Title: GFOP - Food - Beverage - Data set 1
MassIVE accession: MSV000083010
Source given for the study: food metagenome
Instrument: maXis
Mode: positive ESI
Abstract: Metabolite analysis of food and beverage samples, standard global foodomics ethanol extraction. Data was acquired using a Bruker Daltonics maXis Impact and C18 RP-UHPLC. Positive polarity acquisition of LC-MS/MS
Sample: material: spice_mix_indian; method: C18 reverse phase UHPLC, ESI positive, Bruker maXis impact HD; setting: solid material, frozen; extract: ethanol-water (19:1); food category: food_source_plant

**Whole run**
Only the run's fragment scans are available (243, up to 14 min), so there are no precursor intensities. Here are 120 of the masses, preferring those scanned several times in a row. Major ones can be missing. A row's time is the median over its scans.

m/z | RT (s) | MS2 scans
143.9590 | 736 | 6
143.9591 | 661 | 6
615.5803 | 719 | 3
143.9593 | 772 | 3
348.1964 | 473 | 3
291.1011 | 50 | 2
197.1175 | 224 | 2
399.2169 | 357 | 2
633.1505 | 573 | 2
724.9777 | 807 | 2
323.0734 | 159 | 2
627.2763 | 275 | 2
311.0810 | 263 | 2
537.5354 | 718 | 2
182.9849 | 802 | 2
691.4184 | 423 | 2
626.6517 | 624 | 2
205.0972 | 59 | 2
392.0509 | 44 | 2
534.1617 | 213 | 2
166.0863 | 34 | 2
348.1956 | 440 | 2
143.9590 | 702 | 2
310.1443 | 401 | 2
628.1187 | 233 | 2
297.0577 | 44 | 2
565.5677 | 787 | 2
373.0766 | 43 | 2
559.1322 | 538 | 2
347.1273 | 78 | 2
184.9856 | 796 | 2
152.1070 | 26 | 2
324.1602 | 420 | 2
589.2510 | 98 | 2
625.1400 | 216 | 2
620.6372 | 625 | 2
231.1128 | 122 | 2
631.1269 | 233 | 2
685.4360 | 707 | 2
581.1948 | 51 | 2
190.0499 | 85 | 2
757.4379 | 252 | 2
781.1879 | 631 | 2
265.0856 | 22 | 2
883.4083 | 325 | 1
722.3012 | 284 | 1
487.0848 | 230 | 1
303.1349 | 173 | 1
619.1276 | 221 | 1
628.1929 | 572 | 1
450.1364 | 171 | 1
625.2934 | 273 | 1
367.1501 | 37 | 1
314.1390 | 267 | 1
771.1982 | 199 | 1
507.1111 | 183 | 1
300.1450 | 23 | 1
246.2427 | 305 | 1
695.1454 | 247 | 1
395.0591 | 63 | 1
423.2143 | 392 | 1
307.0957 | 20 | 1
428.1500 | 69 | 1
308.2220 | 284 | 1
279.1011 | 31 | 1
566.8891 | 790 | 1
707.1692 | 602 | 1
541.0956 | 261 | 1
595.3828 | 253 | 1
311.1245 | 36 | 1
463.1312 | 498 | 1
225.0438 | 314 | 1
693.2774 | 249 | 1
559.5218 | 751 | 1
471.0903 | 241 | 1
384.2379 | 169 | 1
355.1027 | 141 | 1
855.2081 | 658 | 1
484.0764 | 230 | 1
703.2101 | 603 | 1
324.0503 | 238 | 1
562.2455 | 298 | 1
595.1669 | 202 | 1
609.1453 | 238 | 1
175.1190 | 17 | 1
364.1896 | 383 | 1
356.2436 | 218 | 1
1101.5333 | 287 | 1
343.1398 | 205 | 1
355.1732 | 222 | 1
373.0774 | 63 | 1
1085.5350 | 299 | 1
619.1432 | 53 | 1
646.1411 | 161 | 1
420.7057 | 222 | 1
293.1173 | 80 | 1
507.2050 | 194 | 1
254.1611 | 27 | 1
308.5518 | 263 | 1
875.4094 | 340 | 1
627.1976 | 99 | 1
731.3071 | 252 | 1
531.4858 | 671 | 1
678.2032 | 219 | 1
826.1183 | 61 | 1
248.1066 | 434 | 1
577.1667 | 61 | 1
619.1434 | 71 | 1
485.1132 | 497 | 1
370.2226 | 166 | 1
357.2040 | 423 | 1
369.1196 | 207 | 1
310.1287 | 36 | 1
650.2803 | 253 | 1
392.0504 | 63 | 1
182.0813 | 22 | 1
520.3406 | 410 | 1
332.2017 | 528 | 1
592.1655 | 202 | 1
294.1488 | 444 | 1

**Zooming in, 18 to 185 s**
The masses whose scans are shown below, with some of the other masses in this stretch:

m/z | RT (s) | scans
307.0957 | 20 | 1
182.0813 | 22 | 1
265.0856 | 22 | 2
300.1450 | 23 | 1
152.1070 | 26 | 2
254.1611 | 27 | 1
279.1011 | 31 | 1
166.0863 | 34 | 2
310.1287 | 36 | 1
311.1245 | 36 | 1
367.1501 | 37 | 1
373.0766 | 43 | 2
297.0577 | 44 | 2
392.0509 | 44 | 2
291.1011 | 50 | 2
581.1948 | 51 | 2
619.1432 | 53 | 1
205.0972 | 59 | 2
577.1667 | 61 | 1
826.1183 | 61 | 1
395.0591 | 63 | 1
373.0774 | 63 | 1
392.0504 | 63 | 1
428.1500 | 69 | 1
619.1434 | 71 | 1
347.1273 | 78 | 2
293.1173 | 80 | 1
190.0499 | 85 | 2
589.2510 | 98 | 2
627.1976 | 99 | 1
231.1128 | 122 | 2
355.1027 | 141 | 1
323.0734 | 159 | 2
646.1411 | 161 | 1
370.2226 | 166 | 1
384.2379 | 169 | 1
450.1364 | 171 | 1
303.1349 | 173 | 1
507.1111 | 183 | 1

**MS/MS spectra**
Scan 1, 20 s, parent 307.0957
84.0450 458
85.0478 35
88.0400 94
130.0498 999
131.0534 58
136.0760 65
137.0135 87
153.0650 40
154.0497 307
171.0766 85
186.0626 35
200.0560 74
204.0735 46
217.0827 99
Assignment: Composition C11H19N2O6S+; not identified further. Likely class: Carboxylic acids and derivatives.
Peak assignments:
84.0450: C4H6NO+
88.0400: C3H6NO2+
130.0498: C5H8NO3+
136.0760: C8H10NO+
153.0650: C7H9N2O2+
154.0497: C7H8NO3+
171.0766: C7H11N2O3+
200.0560: C8H10NO5+
217.0827: C8H13N2O5+ (C3H6OS lost)
Possible structures for C11H18N2O6S [M+H]+ (probability):
0.25 Glutamyl-S-(C3H5)-Cysteine sulfoxide, CC=C[S+]([O-])CC(NC(=O)CCC(N)C(=O)O)C(=O)O
0.75 other

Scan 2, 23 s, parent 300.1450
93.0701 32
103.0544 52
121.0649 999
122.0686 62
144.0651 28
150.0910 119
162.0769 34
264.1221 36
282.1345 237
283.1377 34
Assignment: Ion C14H22NO6+, likely [M+H]+ of C14H21NO6; structure open.
Peak assignments:
103.0544: C8H7+
121.0649: C8H9O+
150.0910: C9H12NO+
282.1345: C14H20NO5+ (H2O lost)
Possible structures for C14H21NO6 [M+H]+ (probability):
0.06 Oc1ccc(CCNCC2(O)OCC(O)C(O)C2O)cc1 (in silico)
0.05 OCC1OC(O)(CNCCc2ccc(O)cc2)C(O)C1O (in silico)
0.89 other

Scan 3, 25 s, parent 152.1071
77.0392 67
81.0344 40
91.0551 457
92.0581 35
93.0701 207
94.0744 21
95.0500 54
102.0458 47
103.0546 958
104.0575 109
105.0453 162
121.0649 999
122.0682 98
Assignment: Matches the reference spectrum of N-Methyltyramine. Formula C9H13NO, ion [M+H]+, structure CNCCc1ccc(O)cc1.
Peak assignments:
77.0392: C6H5+ phenyl
91.0551: C7H7+ benzyl/tropylium
93.0701: C7H9+ (C2H5NO lost)
95.0500: C6H7O+ (piece *c1ccc(O)cc1)
103.0546: C8H7+
121.0649: C8H9O+ (CH5N lost)

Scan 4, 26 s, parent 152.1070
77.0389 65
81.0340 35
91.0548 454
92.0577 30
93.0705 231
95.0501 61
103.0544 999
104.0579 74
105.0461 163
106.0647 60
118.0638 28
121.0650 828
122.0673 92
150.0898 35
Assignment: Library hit: N-Methyltyramine; C9H13NO; [M+H]+; CNCCc1ccc(O)cc1.
Peak assignments:
77.0389: C6H5+ phenyl
91.0548: C7H7+ benzyl/tropylium
93.0705: C7H9+ (C2H5NO lost)
95.0501: C6H7O+ (piece *c1ccc(O)cc1)
103.0544: C8H7+
121.0650: C8H9O+ (CH5N lost)

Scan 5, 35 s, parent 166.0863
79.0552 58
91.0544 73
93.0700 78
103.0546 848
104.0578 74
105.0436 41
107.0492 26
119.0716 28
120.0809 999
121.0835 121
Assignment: Phenylalanine, C9H11NO2, [M+H]+, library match (level 2). SMILES NC(Cc1ccccc1)C(=O)O.
Peak assignments:
79.0552: C6H7+ (piece *c1ccccc1)
91.0544: C7H7+ benzyl/tropylium
93.0700: C7H9+ (piece *Cc1ccccc1)
103.0546: C8H7+ (CH5NO2 lost)
107.0492: C7H7O+ (C2H5NO lost)
120.0809: C8H10N+ phenylalanine immonium

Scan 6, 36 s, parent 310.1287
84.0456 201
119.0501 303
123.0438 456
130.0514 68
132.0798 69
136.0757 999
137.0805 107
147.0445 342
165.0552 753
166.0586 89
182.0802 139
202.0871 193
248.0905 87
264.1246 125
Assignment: Ion C15H20NO6+, likely [M+H]+ of C15H19NO6; structure open. Likely class: Carboxylic acids and derivatives.
Peak assignments:
119.0501: C8H7O+
123.0438: C7H7O2+
132.0798: C9H10N+
136.0757: C8H10NO+
147.0445: C9H7O2+
165.0552: C9H9O3+
202.0871: C12H12NO2+
Possible structures for C15H19NO6 [M+H]+ (probability):
0.07 CC(CCC(=O)NC(Cc1ccc(O)cc1)C(=O)O)C(=O)O (in silico)
0.07 O=C(O)CCCCC(=O)NC(Cc1ccc(O)cc1)C(=O)O (in silico)
0.86 other

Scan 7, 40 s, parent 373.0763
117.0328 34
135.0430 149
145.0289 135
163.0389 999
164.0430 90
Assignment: Ion C15H17O11+, likely [M+H]+ of C15H16O11; structure open.
Peak assignments:
145.0289: C9H5O2+
163.0389: C9H7O3+
Possible structures for C15H16O11 [M+H]+ (probability):
0.48 2-O-caffeoylglucaric acid, O=C(C=Cc1ccc(O)c(O)c1)OC(C(=O)O)C(O)C(O)C(O)C(=O)O
0.08 2-caffeoylaltraric acid, O=C(O)C(O)C(O)C(O)C(O)(C(=O)O)C(=O)C=Cc1ccc(O)c(O)c1
0.04 O=C(C=Cc1ccc(O)c(O)c1)OC(=O)C(O)C(O)C(O)C(O)C(=O)O
0.40 other

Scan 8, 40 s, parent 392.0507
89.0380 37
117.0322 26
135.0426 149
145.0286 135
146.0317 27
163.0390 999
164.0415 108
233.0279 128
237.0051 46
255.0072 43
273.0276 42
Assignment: Unknown.

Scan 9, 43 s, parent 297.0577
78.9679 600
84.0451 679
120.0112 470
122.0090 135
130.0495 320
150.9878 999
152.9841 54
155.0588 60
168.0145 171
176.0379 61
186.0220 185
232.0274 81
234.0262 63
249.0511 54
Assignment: Ion C9H17N2O5S2+, likely [M+H]+ of C9H16N2O5S2; structure open.
Peak assignments:
78.9679: CH3S2+
84.0451: C4H6NO+
120.0112: C3H6NO2S+
130.0495: C5H8NO3+
150.9878: C4H7O2S2+
168.0145: C4H10NO2S2+
176.0379: C6H10NO3S+
186.0220: C7H8NO3S+
232.0274: C8H10NO5S+
234.0262: C8H12NO3S2+ (CH5NO2 lost)
Possible structures for C9H16N2O5S2 [M+H]+ (probability):
0.22 CSSCC(NC(=O)CCC(N)C(=O)O)C(=O)O (in silico)
0.78 other

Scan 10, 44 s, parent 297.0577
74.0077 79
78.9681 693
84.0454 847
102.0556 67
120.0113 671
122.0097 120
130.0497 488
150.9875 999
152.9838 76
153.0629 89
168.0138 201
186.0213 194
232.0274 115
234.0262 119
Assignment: Ion C9H17N2O5S2+, likely [M+H]+ of C9H16N2O5S2; structure open.
Peak assignments:
84.0454: C4H6NO+
102.0556: C4H8NO2+
120.0113: C3H6NO2S+
122.0097: C3H8NS2+
130.0497: C5H8NO3+
150.9875: C4H7O2S2+
168.0138: C4H10NO2S2+
186.0213: C7H8NO3S+
232.0274: C8H10NO5S+
234.0262: C8H12NO3S2+ (CH5NO2 lost)
Possible structures for C9H16N2O5S2 [M+H]+ (probability):
0.22 CSSCC(NC(=O)CCC(N)C(=O)O)C(=O)O (in silico)
0.78 other

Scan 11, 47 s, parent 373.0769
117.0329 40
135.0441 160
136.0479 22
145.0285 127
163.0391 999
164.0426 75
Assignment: Ion C15H17O11+, likely [M+H]+ of C15H16O11; structure open.
Peak assignments:
135.0441: C8H7O2+
145.0285: C9H5O2+
163.0391: C9H7O3+
Possible structures for C15H16O11 [M+H]+ (probability):
0.48 2-O-caffeoylglucaric acid, O=C(C=Cc1ccc(O)c(O)c1)OC(C(=O)O)C(O)C(O)C(O)C(=O)O
0.08 2-caffeoylaltraric acid, O=C(O)C(O)C(O)C(O)C(O)(C(=O)O)C(=O)C=Cc1ccc(O)c(O)c1
0.04 O=C(C=Cc1ccc(O)c(O)c1)OC(=O)C(O)C(O)C(O)C(O)C(=O)O
0.40 other

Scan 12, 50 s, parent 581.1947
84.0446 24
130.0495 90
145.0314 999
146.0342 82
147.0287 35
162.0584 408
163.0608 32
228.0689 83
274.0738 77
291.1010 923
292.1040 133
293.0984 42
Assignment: Composition C22H37N4O10S2+; not identified further.
Peak assignments:
130.0495: C5H8NO3+
145.0314: C6H9O2S+
162.0584: C6H12NO2S+
228.0689: C10H14NO3S+

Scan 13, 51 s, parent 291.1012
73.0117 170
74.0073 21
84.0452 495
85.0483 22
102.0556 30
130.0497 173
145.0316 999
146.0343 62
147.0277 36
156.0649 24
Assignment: Level 2: Glutamyl-S-allylcysteine | C11H18N2O5S | [M+H]+ | C=CCSCC(NC(=O)CCC(N)C(=O)O)C(=O)O.
Peak assignments:
84.0452: C4H6NO+
130.0497: C5H8NO3+ (piece *C(=O)CCC(N)C(=O)O)
145.0316: C6H9O2S+ (piece *C(CSCC=C)C(=O)O)
156.0649: C7H10NO3+

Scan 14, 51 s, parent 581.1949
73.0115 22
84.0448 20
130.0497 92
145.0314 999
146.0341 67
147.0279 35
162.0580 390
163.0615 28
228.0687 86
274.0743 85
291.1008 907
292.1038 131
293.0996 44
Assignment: Elutes with scan 13, and the two masses fit one molecule, C11H18N2O5S, as [M+H]+ there and [2M+H]+ here. The ion is then C22H37N4O10S2+.
Peak assignments:
130.0497: C5H8NO3+
145.0314: C6H9O2S+
162.0580: C6H12NO2S+
228.0687: C10H14NO3S+
274.0743: C11H16NO5S+

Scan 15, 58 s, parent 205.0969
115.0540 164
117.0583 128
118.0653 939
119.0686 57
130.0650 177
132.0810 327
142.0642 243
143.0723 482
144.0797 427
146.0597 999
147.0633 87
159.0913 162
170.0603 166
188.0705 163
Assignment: Putatively Tryptophan (C11H12N2O2, [M+H]+): NC(Cc1c[nH]c2ccccc12)C(=O)O.
Peak assignments:
115.0540: C9H7+ (C2H6N2O2 lost)
118.0653: C8H8N+ (piece *c1c[nH]c2ccccc12)
130.0650: C9H8N+ indolylmethyl (quinolinium)
132.0810: C9H10N+ (piece *Cc1c[nH]c2ccccc12)
142.0642: C10H8N+ (CH5NO2 lost)
143.0723: C10H9N+•
146.0597: C9H8NO+ (C2H5NO lost)
159.0913: C10H11N2+ tryptophan immonium
170.0603: C11H8NO+ (H2O + NH3 lost)
188.0705: C11H10NO2+ (NH3 lost)

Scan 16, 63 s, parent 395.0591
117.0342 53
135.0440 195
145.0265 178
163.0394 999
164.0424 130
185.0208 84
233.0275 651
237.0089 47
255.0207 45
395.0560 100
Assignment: Tentatively 2-O-caffeoylglucaric acid, O=C(C=Cc1ccc(O)c(O)c1)OC(C(=O)O)C(O)C(O)C(O)C(=O)O (C15H16O11, [M+Na]+). Likely class: Organooxygen compounds.
Peak assignments:
117.0342: C8H5O+
135.0440: C8H7O2+
145.0265: C7H6NaO2+
163.0394: C9H7O3+
185.0208: C9H6NaO3+
233.0275: C6H10NaO8+
395.0560: C15H16NaO11+ (precursor)
Possible structures for C15H16O11 [M+Na]+ (probability):
0.59 2-O-caffeoylglucaric acid, O=C(C=Cc1ccc(O)c(O)c1)OC(C(=O)O)C(O)C(O)C(O)C(=O)O
0.04 O=C(C=Cc1ccc(O)c(O)c1)OC(=O)C(O)C(O)C(O)C(O)C(=O)O
0.37 other

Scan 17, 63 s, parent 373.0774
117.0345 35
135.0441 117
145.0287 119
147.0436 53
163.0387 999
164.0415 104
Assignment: Appears at about the same time as scan 16, and the two masses fit one molecule, C15H16O11, as [M+Na]+ there and [M+H]+ here. The ion is then C15H17O11+.
Peak assignments:
135.0441: C8H7O2+
145.0287: C9H5O2+
147.0436: C9H7O2+
163.0387: C9H7O3+
Possible structures for C15H16O11 [M+H]+ (probability):
0.48 2-O-caffeoylglucaric acid, O=C(C=Cc1ccc(O)c(O)c1)OC(C(=O)O)C(O)C(O)C(O)C(=O)O
0.08 2-caffeoylaltraric acid, O=C(O)C(O)C(O)C(O)C(O)(C(=O)O)C(=O)C=Cc1ccc(O)c(O)c1
0.04 O=C(C=Cc1ccc(O)c(O)c1)OC(=O)C(O)C(O)C(O)C(O)C(=O)O
0.40 other

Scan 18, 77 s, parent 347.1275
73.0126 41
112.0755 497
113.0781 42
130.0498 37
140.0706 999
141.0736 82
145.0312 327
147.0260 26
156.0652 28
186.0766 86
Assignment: Ion C14H23N2O6S+, likely [M+H]+ of C14H22N2O6S; structure open. Likely class: Carboxylic acids and derivatives.
Peak assignments:
112.0755: C6H10NO+
140.0706: C7H10NO2+
145.0312: C6H9O2S+
186.0766: C8H12NO4+
Possible structures for C14H22N2O6S [M+H]+ (probability):
0.23 C=CCSCC(NC(=O)CCC(NC(=O)CC)C(=O)O)C(=O)O (in silico)
0.77 other

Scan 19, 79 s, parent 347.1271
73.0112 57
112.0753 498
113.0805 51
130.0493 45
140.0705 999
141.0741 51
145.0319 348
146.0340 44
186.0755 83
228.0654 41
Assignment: Ion C14H23N2O6S+, likely [M+H]+ of C14H22N2O6S; structure open. Likely class: Carboxylic acids and derivatives.
Peak assignments:
73.0112: C3H5S+
112.0753: C6H10NO+
130.0493: C5H8NO3+
140.0705: C7H10NO2+
145.0319: C6H9O2S+
186.0755: C8H12NO4+
228.0654: C13H10NO3+
Possible structures for C14H22N2O6S [M+H]+ (probability):
0.23 C=CCSCC(NC(=O)CCC(NC(=O)CC)C(=O)O)C(=O)O (in silico)
0.77 other

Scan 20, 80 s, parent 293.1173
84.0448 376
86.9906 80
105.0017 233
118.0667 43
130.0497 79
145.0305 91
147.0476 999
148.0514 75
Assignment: [M+H]+ of C11H20N2O5S, probably CCCSCC(NC(=O)CCC(N)C(=O)O)C(=O)O.
Peak assignments:
84.0448: C4H6NO+
86.9906: C3H3OS+
130.0497: C5H8NO3+ (piece *C(=O)CCC(N)C(=O)O)
147.0476: C6H11O2S+ (piece *C(CSCCC)C(=O)O)
Possible structures for C11H20N2O5S [M+H]+ (probability):
0.74 CCCSCC(NC(=O)CCC(N)C(=O)O)C(=O)O
0.26 other

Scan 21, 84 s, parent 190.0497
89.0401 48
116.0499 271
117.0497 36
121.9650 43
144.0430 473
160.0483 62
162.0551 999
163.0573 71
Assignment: Composition C10H8NO3+; not identified further. Another ion of the same compound would help confirm this.
Peak assignments:
116.0499: C8H6N+ (C2H2O3 lost)
162.0551: C9H8NO2+ (CO lost)

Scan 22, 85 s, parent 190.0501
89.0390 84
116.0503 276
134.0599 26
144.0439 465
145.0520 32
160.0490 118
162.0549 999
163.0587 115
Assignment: Formula C10H7NO3, ion [M+H]+. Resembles Kynurenic acid (O=C(O)c1cc(=O)c2ccccc2[nH]1) but not peak for peak; possibly an isomer. The isomer 1-oxo-1,2-dihydroisoquinoline-3-carboxylic acid (O=C(O)c1cc2ccccc2c(=O)[nH]1) fits about as well.
Peak assignments:
89.0390: C7H5+
116.0503: C8H6N+ (C2H2O3 lost)
134.0599: C8H8NO+ (C2O2 lost)
144.0439: C9H6NO+ (CH2O2 lost)
162.0549: C9H8NO2+ (CO lost)

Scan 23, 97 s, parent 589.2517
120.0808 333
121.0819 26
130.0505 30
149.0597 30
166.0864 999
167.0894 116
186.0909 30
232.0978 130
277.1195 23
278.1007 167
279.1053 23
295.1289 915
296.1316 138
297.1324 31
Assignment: Composition C28H37N4O10+; not identified further.
Peak assignments:
120.0808: C8H10N+
166.0864: C9H12NO2+
232.0978: C13H14NO3+
295.1289: C14H19N2O5+

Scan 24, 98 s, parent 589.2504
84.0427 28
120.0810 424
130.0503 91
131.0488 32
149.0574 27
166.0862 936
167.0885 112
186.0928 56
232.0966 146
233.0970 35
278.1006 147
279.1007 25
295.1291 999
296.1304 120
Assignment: Composition C28H37N4O10+; not identified further. Likely class: Carboxylic acids and derivatives.
Peak assignments:
120.0810: C8H10N+
130.0503: C5H8NO3+
166.0862: C9H12NO2+
232.0966: C13H14NO3+
295.1291: C14H19N2O5+

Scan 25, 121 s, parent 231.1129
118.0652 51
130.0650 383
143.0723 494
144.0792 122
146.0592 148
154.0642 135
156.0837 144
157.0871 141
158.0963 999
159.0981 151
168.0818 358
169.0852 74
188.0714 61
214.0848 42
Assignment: Putatively Tetrahydroharman-3-carboxylic acid (C13H14N2O2, [M+H]+): C1(C)NC(C(=O)O)Cc2c1[nH]c1ccccc21.
Peak assignments:
118.0652: C8H8N+
130.0650: C9H8N+ indolylmethyl (quinolinium)
143.0723: C10H9N+•
146.0592: C9H8NO+ (C4H7NO lost)
158.0963: C11H12N+ (C2H3NO2 lost)
168.0818: C12H10N+ (CH5NO2 lost)
188.0714: C11H10NO2+ (C2H5N lost)

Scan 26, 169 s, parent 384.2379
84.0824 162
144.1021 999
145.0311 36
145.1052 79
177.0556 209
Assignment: Ion formula probably C20H34NO6+.
Peak assignments:
144.1021: C7H14NO2+
177.0556: C10H9O3+

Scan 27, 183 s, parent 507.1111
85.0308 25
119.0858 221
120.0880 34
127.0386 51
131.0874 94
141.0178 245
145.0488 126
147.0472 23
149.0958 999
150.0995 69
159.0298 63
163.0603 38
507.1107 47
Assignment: Low-mass fragments fit 149.0958 C10H13O+, 119.0858 C9H11+.

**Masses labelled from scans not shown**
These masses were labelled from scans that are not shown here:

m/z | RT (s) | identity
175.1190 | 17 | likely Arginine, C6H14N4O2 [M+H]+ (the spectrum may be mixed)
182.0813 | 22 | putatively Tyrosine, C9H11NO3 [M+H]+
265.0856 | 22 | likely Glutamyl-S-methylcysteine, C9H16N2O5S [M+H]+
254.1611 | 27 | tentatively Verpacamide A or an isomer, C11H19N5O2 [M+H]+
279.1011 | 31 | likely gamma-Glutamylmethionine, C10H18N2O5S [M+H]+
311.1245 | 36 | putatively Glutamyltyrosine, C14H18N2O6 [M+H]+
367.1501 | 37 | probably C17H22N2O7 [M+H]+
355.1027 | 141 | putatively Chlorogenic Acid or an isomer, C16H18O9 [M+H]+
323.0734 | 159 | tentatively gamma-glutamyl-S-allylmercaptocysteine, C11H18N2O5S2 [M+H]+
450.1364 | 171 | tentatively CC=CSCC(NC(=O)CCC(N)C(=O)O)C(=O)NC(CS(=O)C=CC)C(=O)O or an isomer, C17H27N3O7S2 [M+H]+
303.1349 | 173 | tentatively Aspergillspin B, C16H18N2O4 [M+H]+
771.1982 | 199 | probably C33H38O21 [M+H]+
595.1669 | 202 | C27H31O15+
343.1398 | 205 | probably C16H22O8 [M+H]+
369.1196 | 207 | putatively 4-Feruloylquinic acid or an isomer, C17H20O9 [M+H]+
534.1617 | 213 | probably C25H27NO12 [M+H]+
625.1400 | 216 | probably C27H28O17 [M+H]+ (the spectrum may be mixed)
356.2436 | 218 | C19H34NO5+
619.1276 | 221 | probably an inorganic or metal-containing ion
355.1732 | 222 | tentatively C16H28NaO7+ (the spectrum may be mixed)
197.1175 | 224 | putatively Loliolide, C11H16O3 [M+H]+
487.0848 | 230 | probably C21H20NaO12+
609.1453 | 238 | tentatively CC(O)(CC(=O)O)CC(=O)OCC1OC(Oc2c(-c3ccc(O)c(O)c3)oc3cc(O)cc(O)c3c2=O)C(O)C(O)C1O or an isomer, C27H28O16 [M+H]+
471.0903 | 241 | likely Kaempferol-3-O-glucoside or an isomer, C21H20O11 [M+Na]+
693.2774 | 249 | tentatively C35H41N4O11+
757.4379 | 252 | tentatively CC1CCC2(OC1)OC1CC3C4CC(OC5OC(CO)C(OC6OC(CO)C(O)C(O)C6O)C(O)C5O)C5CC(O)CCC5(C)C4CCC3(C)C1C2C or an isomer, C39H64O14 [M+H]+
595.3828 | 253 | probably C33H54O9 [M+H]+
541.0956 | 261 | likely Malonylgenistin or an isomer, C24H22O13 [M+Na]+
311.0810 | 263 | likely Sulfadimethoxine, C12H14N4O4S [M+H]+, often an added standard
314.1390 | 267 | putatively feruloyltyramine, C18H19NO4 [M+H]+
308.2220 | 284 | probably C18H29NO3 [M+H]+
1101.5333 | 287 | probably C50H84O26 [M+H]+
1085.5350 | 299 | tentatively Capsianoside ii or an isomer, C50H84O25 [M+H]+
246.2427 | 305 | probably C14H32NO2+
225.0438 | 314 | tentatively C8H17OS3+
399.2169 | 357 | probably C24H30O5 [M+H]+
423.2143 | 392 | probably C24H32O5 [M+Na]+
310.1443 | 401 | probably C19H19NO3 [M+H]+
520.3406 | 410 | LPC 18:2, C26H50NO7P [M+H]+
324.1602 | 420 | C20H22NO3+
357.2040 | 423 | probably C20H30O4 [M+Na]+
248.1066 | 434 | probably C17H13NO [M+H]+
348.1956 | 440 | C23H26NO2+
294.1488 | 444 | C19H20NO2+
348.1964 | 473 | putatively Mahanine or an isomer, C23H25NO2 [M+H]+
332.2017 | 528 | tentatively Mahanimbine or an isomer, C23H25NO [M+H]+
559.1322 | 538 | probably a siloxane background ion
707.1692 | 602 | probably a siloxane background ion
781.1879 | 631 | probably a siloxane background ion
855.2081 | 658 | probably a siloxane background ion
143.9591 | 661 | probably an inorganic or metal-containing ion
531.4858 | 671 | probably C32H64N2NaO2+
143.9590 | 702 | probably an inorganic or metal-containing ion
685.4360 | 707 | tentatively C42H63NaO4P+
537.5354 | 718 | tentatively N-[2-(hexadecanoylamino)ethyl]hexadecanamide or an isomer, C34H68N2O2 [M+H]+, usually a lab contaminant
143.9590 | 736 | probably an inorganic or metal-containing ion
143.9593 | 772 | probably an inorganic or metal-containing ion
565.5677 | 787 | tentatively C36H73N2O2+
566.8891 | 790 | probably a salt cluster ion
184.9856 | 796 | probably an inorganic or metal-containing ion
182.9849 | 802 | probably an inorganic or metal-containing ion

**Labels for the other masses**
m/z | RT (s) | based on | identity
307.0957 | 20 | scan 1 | C11H19N2O6S+
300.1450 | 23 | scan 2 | probably C14H21NO6 [M+H]+
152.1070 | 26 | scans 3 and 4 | putatively N-Methyltyramine, C9H13NO [M+H]+
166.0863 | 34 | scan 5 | putatively Phenylalanine, C9H11NO2 [M+H]+
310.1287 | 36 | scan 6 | probably C15H19NO6 [M+H]+
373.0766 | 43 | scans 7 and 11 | probably C15H16O11 [M+H]+
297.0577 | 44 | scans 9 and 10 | probably C9H16N2O5S2 [M+H]+
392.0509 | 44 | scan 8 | unknown
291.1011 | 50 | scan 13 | putatively Glutamyl-S-allylcysteine, C11H18N2O5S [M+H]+
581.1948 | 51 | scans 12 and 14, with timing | probably [2M+H]+ of the molecule that gives 291.1011 (putatively Glutamyl-S-allylcysteine)
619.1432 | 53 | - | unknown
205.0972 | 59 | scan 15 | putatively Tryptophan, C11H12N2O2 [M+H]+
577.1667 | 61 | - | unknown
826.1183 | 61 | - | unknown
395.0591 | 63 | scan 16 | tentatively 2-O-caffeoylglucaric acid, C15H16O11 [M+Na]+
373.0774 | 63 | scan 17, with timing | probably [M+H]+ of the molecule that gives 395.0591 (tentatively 2-O-caffeoylglucaric acid)
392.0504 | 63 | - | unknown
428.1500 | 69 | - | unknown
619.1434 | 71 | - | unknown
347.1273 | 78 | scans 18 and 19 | probably C14H22N2O6S [M+H]+
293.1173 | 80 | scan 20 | likely CCCSCC(NC(=O)CCC(N)C(=O)O)C(=O)O, C11H20N2O5S [M+H]+
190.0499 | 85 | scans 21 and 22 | tentatively Kynurenic acid or an isomer, C10H7NO3 [M+H]+
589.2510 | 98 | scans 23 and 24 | C28H37N4O10+
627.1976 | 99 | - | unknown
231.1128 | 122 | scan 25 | putatively Tetrahydroharman-3-carboxylic acid, C13H14N2O2 [M+H]+
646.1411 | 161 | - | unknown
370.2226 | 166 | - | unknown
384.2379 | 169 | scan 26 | tentatively C20H34NO6+
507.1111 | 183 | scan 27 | unknown
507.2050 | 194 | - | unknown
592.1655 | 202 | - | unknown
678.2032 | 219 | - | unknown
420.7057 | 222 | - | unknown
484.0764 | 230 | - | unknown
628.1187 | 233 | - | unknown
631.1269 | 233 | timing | probably [M+Na]+ of the molecule that gives 609.1453 (C27H28O16)
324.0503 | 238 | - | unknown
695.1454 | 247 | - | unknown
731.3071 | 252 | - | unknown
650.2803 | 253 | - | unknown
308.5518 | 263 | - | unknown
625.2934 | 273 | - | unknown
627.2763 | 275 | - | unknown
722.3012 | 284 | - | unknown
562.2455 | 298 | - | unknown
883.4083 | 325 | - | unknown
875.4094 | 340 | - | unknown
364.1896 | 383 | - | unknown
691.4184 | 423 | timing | probably [2M+Na]+ of the molecule that gives 357.2040 (C20H30O4)
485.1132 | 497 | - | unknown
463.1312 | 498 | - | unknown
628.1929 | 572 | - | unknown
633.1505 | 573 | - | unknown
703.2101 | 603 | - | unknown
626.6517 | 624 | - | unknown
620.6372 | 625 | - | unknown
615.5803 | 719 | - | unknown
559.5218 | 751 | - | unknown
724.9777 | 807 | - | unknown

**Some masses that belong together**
- At 50 s, 2 masses probably come from one molecule, putatively Glutamyl-S-allylcysteine (C11H18N2O5S): 291.1011 [M+H]+ and 581.1948 [2M+H]+.
- At 63 s, 2 masses probably come from one molecule, tentatively 2-O-caffeoylglucaric acid (C15H16O11): 395.0591 [M+Na]+ and 373.0774 [M+H]+.
- At 238 s, 2 masses probably come from one molecule, tentatively CC(O)(CC(=O)O)CC(=O)OCC1OC(Oc2c(-c3ccc(O)c(O)c3)oc3cc(O)cc(O)c3c2=O)C(O)C(O)C1O or an isomer (C27H28O16): 609.1453 [M+H]+ and 631.1269 [M+Na]+.
- At 423 s, 2 masses probably come from one molecule, C20H30O4: 357.2040 [M+Na]+ and 691.4184 [2M+Na]+.